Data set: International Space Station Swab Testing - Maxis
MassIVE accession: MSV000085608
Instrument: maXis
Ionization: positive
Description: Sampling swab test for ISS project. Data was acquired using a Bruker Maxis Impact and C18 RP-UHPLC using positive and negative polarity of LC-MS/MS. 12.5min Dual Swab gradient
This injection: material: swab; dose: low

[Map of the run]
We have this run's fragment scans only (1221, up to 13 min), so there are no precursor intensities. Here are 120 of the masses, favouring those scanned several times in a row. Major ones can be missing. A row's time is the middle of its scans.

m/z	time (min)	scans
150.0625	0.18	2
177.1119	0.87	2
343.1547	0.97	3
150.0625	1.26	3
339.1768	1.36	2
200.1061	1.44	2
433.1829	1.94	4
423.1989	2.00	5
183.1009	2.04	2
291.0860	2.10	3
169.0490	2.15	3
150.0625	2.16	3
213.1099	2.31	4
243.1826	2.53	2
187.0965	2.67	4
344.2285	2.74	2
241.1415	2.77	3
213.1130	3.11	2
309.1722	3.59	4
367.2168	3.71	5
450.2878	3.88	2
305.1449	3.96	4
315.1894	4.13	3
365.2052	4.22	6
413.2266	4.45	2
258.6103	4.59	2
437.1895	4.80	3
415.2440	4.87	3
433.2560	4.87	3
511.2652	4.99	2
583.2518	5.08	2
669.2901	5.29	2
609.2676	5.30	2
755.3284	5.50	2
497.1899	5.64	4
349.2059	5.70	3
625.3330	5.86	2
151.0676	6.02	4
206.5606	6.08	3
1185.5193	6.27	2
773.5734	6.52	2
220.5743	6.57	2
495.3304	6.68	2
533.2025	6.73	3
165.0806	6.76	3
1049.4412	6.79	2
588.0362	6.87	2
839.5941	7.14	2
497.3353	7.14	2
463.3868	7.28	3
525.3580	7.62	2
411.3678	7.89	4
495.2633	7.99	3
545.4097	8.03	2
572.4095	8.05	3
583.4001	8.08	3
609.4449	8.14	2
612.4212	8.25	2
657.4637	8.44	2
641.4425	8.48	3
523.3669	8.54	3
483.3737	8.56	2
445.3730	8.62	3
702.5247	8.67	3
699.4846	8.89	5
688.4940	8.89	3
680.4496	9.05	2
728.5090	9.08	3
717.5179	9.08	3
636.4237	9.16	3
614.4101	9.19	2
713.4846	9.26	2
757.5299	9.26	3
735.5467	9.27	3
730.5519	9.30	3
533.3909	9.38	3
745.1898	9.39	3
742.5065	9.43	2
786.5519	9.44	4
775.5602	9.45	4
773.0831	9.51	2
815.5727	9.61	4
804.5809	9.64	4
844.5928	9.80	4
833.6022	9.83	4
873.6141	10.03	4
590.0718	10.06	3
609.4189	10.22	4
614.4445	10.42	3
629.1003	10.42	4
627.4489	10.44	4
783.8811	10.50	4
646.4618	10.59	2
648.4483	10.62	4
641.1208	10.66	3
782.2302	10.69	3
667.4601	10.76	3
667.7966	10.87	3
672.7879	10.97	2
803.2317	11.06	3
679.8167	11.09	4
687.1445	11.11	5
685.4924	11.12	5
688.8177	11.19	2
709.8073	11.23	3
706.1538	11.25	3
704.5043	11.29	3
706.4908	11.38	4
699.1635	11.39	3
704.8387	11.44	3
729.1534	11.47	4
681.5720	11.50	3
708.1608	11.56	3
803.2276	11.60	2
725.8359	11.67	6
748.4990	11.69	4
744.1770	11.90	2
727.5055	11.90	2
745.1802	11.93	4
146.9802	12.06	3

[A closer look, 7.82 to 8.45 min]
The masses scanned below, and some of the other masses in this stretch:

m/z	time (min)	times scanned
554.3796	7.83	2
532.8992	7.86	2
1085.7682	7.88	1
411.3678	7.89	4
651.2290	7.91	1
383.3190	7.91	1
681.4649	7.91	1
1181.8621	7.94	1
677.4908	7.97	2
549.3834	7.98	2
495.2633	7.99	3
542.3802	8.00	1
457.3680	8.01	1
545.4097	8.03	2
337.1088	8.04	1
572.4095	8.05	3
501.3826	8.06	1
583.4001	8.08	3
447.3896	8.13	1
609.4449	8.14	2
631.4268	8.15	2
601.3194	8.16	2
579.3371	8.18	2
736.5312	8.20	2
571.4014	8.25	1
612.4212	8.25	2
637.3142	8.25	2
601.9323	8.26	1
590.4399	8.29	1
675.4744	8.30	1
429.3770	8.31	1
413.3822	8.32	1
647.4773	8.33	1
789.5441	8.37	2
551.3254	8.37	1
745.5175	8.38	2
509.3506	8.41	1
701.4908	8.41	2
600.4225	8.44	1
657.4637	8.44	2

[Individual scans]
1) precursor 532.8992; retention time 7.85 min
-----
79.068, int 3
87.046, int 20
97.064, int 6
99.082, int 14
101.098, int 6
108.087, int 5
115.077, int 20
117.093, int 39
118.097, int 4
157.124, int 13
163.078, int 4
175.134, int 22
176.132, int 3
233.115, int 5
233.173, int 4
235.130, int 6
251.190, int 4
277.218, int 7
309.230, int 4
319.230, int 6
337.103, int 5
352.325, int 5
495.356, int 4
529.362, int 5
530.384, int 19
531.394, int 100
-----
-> By mass alone: 117.093 C6H13O2+, 115.077 C6H11O2+, 101.098 C6H13O+, 99.082 C6H11O+, 87.046 C4H7O2+. No formula scored well. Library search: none.

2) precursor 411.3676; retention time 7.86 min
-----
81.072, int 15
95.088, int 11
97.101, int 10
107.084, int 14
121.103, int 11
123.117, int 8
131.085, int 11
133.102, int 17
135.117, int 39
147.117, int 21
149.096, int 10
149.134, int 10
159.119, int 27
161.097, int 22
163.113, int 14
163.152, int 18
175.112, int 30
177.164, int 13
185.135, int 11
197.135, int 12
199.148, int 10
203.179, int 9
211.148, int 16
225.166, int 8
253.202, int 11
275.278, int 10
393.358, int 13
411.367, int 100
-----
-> Ion formula C29H47O+; adduct and structure open. A better scan would help confirm this. Confidence 0.98.
Assigned peaks:
97.101: C7H13+
107.084: C8H11+
121.103: C9H13+
123.117: C9H15+
131.085: C10H11+
133.102: C10H13+
135.117: C10H15+
147.117: C11H15+
149.096: C10H13O+
149.134: C11H17+
161.097: C11H13O+
163.113: C11H15O+
175.112: C12H15O+
177.164: C13H21+
197.135: C15H17+
199.148: C15H19+
203.179: C15H23+
211.148: C16H19+
225.166: C17H21+
411.367: C29H47O+ precursor

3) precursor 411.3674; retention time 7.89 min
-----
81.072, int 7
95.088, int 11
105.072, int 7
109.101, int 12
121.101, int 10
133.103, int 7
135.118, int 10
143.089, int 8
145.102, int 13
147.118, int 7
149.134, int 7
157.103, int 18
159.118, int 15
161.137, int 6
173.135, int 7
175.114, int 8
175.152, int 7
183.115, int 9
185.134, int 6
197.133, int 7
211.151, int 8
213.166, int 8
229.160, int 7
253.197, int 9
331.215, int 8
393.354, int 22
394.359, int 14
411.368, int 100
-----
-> Ion formula C29H47O+; adduct and structure open. Confidence 1.00. Likely class: Steroids and steroid derivatives.
Assigned peaks:
105.072: C8H9+
109.101: C8H13+
121.101: C9H13+
133.103: C10H13+
135.118: C10H15+
145.102: C11H13+
147.118: C11H15+
149.134: C11H17+
157.103: C12H13+
159.118: C12H15+
173.135: C13H17+
175.114: C12H15O+
183.115: C14H15+
185.134: C14H17+
197.133: C15H17+
211.151: C16H19+
213.166: C16H21+
229.160: C16H21O+
253.197: C19H25+
393.354: C29H45+ loss of H2O
411.368: C29H47O+ precursor

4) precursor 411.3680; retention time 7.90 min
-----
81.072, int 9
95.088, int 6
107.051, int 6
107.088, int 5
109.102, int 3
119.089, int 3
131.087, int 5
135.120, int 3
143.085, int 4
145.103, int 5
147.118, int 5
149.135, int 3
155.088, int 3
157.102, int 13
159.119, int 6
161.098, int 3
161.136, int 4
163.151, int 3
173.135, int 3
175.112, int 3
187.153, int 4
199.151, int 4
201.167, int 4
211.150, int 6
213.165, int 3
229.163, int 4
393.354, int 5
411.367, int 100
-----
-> By mass alone: 107.088 C8H11+, 81.072 C6H9+. Ranked ion formulas (unconfirmed): C23H47N4O2+, score 0.14. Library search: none.

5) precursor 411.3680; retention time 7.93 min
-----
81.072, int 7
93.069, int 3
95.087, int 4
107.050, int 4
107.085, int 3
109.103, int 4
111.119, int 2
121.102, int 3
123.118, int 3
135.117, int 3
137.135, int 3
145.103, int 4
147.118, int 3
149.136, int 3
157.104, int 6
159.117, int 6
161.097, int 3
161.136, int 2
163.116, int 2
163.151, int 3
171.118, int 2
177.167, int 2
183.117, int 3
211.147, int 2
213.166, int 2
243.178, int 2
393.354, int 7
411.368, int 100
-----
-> By mass alone: 123.118 C9H15+, 121.102 C9H13+, 109.103 C8H13+, 95.087 C7H11+. No formula scored well. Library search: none.

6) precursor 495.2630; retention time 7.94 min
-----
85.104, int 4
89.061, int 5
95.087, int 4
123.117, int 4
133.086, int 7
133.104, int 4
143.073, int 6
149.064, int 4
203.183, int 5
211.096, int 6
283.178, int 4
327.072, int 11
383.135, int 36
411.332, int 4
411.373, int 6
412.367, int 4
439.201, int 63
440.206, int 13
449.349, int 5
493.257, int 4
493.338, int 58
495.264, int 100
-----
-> [M+H]+ of C30H39O4P; best candidate, uncertain: tris(4-tert-butylphenyl) phosphate, CC(C)(C)c1ccc(OP(=O)(Oc2ccc(C(C)(C)C)cc2)Oc2ccc(C(C)(C)C)cc2)cc1.

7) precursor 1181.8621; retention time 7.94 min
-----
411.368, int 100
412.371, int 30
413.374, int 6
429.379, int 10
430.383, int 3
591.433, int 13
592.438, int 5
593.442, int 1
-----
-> Ion formula C70H117O14+; adduct and structure open. Confidence 0.92. Likely class: Steroids and steroid derivatives.
Assigned peaks:
411.368: C29H47O+
429.379: C29H49O2+

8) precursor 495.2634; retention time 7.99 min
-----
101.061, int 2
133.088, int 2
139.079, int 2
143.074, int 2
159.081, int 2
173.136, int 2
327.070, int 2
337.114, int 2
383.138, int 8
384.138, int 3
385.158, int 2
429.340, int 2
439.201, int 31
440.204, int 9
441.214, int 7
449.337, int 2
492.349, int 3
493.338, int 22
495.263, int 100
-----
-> [M+H]+ of C30H39O4P; best candidate, uncertain: tris(4-tert-butylphenyl) phosphate, CC(C)(C)c1ccc(OP(=O)(Oc2ccc(C(C)(C)C)cc2)Oc2ccc(C(C)(C)C)cc2)cc1. A better scan would help confirm this. Confidence 0.50.
Assigned peaks:
159.081: C11H11O+
383.138: C22H24O4P+
385.158: C22H26O4P+
439.201: C26H32O4P+ loss of C4H8
495.263: C30H40O4P+ precursor
Ranked candidates for C30H39O4P [M+H]+:
tris(4-tert-butylphenyl) phosphate, CC(C)(C)c1ccc(OP(=O)(Oc2ccc(C(C)(C)C)cc2)Oc2ccc(C(C)(C)C)cc2)cc1: 0.50
Tris(tert-butylphenyl) phosphate, CC(C)(C)c1ccccc1OP(=O)(Oc1ccccc1C(C)(C)C)Oc1ccccc1C(C)(C)C: 0.03
tris(3-tert-butylphenyl) phosphate, CC(C)(C)c1cccc(OP(=O)(Oc2cccc(C(C)(C)C)c2)Oc2cccc(C(C)(C)C)c2)c1: 0.03
something else: 0.44

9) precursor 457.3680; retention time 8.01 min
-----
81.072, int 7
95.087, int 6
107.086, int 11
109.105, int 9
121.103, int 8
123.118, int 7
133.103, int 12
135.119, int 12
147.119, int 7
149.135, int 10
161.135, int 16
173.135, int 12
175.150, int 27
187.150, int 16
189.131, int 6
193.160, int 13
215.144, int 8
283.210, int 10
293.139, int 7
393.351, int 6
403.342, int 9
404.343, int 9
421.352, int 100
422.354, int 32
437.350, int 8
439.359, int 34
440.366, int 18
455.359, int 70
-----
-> Neutral losses: H2O to 439.359, 2 H2O to 421.352. Ranked ion formulas (unconfirmed): C30H49O3+, score 0.90. Assuming C30H49O3+: peaks explained: 439.359 C30H47O2+, 421.352 C30H45O+, 403.342 C30H43+, 393.351 C29H45+, 283.210 C20H27O+, 215.144 C15H19O+, 193.160 C13H21O+, 187.150 C14H19+, 175.150 C13H19+, 173.135 C13H17+, 161.135 C12H17+, 135.119 C10H15+, 133.103 C10H13+, 123.118 C9H15+, 121.103 C9H13+, 107.086 C8H11+, 95.087 C7H11+, 81.072 C6H9+. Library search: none. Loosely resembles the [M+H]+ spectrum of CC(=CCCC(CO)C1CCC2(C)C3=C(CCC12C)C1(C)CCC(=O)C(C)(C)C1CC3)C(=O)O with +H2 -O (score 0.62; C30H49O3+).

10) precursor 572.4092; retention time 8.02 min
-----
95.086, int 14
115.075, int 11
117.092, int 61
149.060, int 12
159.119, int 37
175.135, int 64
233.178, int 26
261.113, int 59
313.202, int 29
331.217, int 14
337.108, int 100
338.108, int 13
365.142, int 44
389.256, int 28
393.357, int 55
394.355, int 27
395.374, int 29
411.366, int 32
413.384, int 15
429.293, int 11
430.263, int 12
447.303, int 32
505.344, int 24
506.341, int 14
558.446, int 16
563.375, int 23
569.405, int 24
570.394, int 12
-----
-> Tentative composition C31H58NO8+. The call may need more than this one scan. Confidence 0.58.
Assigned peaks:
95.086: C7H11+
115.075: C6H11O2+
117.092: C6H13O2+
149.060: C9H9O2+
159.119: C12H15+
175.135: C9H19O3+
261.113: C15H17O4+
313.202: C17H29O5+
389.256: C20H37O7+
393.357: C29H45+
411.366: C29H47O+
413.384: C29H49O+

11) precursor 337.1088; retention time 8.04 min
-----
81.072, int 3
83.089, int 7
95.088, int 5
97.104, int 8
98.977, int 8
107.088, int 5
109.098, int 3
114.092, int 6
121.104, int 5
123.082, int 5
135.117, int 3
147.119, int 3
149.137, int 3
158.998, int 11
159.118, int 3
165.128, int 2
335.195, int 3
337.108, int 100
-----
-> Tentative composition C18H18NaO5+. Another ion of the same compound would help confirm this.

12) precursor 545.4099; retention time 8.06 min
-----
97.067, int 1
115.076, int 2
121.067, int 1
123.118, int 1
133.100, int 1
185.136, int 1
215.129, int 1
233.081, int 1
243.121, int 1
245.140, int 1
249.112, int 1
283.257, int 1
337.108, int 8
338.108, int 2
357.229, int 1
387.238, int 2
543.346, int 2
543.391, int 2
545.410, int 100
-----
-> By mass alone: 123.118 C9H15+, 97.067 C6H9O+. No formula scored well. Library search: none.

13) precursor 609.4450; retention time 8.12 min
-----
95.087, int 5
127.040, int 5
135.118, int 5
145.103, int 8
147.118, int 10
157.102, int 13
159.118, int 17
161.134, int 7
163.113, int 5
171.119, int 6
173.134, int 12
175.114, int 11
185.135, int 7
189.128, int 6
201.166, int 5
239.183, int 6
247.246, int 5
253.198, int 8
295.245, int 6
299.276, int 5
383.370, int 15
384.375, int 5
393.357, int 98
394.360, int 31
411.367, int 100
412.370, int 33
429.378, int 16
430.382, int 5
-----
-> Neutral losses: C6H12O6 to 429.378. By mass alone: 135.118 C10H15+, 95.087 C7H11+. No formula scored well. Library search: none.

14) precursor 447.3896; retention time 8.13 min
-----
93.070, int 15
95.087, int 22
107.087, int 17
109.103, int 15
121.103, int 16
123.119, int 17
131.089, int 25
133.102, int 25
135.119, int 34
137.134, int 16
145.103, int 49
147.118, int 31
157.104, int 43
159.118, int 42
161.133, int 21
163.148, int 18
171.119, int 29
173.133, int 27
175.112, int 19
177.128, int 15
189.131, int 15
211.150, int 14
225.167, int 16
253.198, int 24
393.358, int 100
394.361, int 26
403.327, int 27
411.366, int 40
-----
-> Ion C29H51O3+, likely [M+H]+ of C29H50O3; structure open. Confidence 0.95.
Assigned peaks:
93.070: C7H9+
95.087: C7H11+
107.087: C8H11+
109.103: C8H13+
121.103: C9H13+
133.102: C10H13+
135.119: C10H15+
137.134: C10H17+
145.103: C11H13+
147.118: C11H15+
157.104: C12H13+
159.118: C12H15+
161.133: C12H17+
163.148: C12H19+
171.119: C13H15+
173.133: C13H17+
175.112: C12H15O+
177.128: C12H17O+
211.150: C16H19+
403.327: C26H43O3+ loss of C3H8
411.366: C29H47O+ loss of 2 H2O

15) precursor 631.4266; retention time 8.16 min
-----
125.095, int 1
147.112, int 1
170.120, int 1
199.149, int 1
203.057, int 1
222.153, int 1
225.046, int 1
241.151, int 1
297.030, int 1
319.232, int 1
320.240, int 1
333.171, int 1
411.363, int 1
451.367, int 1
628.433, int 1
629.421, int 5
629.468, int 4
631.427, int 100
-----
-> Tentative composition C35H60NaO8+. Another ion of the same compound would help confirm this.

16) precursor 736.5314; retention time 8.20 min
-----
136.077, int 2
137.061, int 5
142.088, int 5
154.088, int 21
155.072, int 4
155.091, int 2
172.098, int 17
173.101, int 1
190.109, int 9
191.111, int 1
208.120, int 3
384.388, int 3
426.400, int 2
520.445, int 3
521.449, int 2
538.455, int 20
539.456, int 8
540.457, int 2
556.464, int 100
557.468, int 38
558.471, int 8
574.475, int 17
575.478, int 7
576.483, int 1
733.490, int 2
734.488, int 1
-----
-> Neutral losses: C6H10O5 to 574.475, C6H12O6 to 556.464. Ranked ion formulas (unconfirmed): C42H75NO7P+, score 0.29; C49H70NO4+, score 0.12; C42H74NO9+, score 0.10. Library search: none.

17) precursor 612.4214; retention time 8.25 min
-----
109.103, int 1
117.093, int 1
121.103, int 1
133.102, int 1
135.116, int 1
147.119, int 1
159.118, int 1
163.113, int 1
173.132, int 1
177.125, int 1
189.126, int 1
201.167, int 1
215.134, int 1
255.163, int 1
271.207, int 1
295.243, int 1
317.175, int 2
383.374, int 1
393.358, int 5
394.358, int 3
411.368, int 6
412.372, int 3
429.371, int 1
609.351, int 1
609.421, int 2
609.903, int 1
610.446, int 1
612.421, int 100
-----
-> By mass alone: 121.103 C9H13+, 109.103 C8H13+. No formula scored well. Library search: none.

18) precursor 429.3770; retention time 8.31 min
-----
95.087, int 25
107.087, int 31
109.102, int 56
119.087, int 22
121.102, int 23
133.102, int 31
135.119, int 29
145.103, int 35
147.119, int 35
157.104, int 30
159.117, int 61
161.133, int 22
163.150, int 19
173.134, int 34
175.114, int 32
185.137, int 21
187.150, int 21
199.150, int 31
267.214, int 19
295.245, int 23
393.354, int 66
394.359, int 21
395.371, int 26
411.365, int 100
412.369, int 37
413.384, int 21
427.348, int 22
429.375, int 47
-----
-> Ion C29H49O2+, likely [M+H]+ of C29H48O2; structure open. Confidence 0.77.
Assigned peaks:
95.087: C7H11+
107.087: C8H11+
109.102: C8H13+
119.087: C9H11+
121.102: C9H13+
133.102: C10H13+
135.119: C10H15+
145.103: C11H13+
147.119: C11H15+
157.104: C12H13+
159.117: C12H15+
161.133: C12H17+
163.150: C12H19+
173.134: C13H17+
175.114: C12H15O+
187.150: C14H19+
199.150: C15H19+
393.354: C29H45+ loss of 2 H2O
411.365: C29H47O+ loss of H2O
429.375: C29H49O2+ precursor
Ranked candidates for C29H48O2 [M+H]+:
CCC(CCC(C)C1CCC2C3C(=O)C=C4CC(O)CCC4(C)C3CCC12C)C(C)C: 0.12
CCC(CCC(C)C1CCC2C3C(C=O)=C4CC(O)CCC4(C)C3CCC12C)C(C)C: 0.08
Stigmastane-3,6-dione, CCC(CCC(C)C1CCC2C3CC(=O)C4CC(=O)CCC4(C)C3CCC12C)C(C)C: 0.04
something else: 0.76

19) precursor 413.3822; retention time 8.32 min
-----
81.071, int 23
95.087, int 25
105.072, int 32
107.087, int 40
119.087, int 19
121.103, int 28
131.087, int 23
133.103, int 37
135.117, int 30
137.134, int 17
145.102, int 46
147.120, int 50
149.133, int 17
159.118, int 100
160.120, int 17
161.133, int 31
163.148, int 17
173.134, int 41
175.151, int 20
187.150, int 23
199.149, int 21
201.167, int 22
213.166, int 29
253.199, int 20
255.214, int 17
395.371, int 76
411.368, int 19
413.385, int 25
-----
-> Neutral losses: H2O to 395.371. By mass alone: 137.134 C10H17+, 121.103 C9H13+, 107.087 C8H11+, 95.087 C7H11+, 81.071 C6H9+. Ranked ion formulas (unconfirmed): C26H53OS+, score 0.11. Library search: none.

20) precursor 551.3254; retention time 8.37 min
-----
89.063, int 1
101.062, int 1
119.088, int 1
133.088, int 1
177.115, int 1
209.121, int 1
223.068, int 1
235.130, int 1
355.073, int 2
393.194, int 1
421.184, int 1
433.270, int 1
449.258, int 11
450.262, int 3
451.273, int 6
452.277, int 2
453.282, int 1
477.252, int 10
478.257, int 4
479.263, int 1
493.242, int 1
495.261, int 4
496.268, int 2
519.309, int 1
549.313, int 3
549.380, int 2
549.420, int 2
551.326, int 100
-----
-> Neutral losses: C4H8 to 495.261. By mass alone: 101.062 C5H9O2+. No formula scored well. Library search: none.

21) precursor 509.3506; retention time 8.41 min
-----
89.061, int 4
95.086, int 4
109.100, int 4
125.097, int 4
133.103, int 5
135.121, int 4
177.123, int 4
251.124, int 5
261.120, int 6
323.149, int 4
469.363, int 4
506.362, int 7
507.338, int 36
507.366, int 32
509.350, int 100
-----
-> By mass alone: 95.086 C7H11+, 89.061 C4H9O2+. No formula scored well. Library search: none.

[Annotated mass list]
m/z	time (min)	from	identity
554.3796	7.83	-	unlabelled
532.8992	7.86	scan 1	unlabelled
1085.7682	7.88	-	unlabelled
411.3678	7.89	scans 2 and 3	probably C29H47O+
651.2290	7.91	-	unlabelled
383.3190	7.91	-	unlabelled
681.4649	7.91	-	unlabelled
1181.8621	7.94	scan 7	C70H117O14+
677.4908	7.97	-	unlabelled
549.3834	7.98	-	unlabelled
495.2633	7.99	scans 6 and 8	tentatively tris(4-tert-butylphenyl) phosphate, C30H39O4P [M+H]+, usually a lab contaminant
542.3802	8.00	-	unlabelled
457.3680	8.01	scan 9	unlabelled
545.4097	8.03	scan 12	unlabelled
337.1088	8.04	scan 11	tentatively C18H18NaO5+
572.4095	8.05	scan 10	tentatively C31H58NO8+
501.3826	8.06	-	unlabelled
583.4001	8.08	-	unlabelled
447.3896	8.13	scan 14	probably C29H50O3 [M+H]+
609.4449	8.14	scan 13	unlabelled
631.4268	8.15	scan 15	tentatively C35H60NaO8+
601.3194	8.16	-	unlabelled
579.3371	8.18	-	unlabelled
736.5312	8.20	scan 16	unlabelled
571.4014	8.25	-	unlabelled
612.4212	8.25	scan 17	unlabelled
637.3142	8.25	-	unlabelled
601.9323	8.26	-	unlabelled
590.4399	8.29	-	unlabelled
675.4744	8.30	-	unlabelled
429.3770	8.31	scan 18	probably C29H48O2 [M+H]+
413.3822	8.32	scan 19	unlabelled
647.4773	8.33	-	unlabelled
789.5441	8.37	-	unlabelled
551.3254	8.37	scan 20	unlabelled
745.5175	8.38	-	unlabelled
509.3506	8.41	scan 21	unlabelled
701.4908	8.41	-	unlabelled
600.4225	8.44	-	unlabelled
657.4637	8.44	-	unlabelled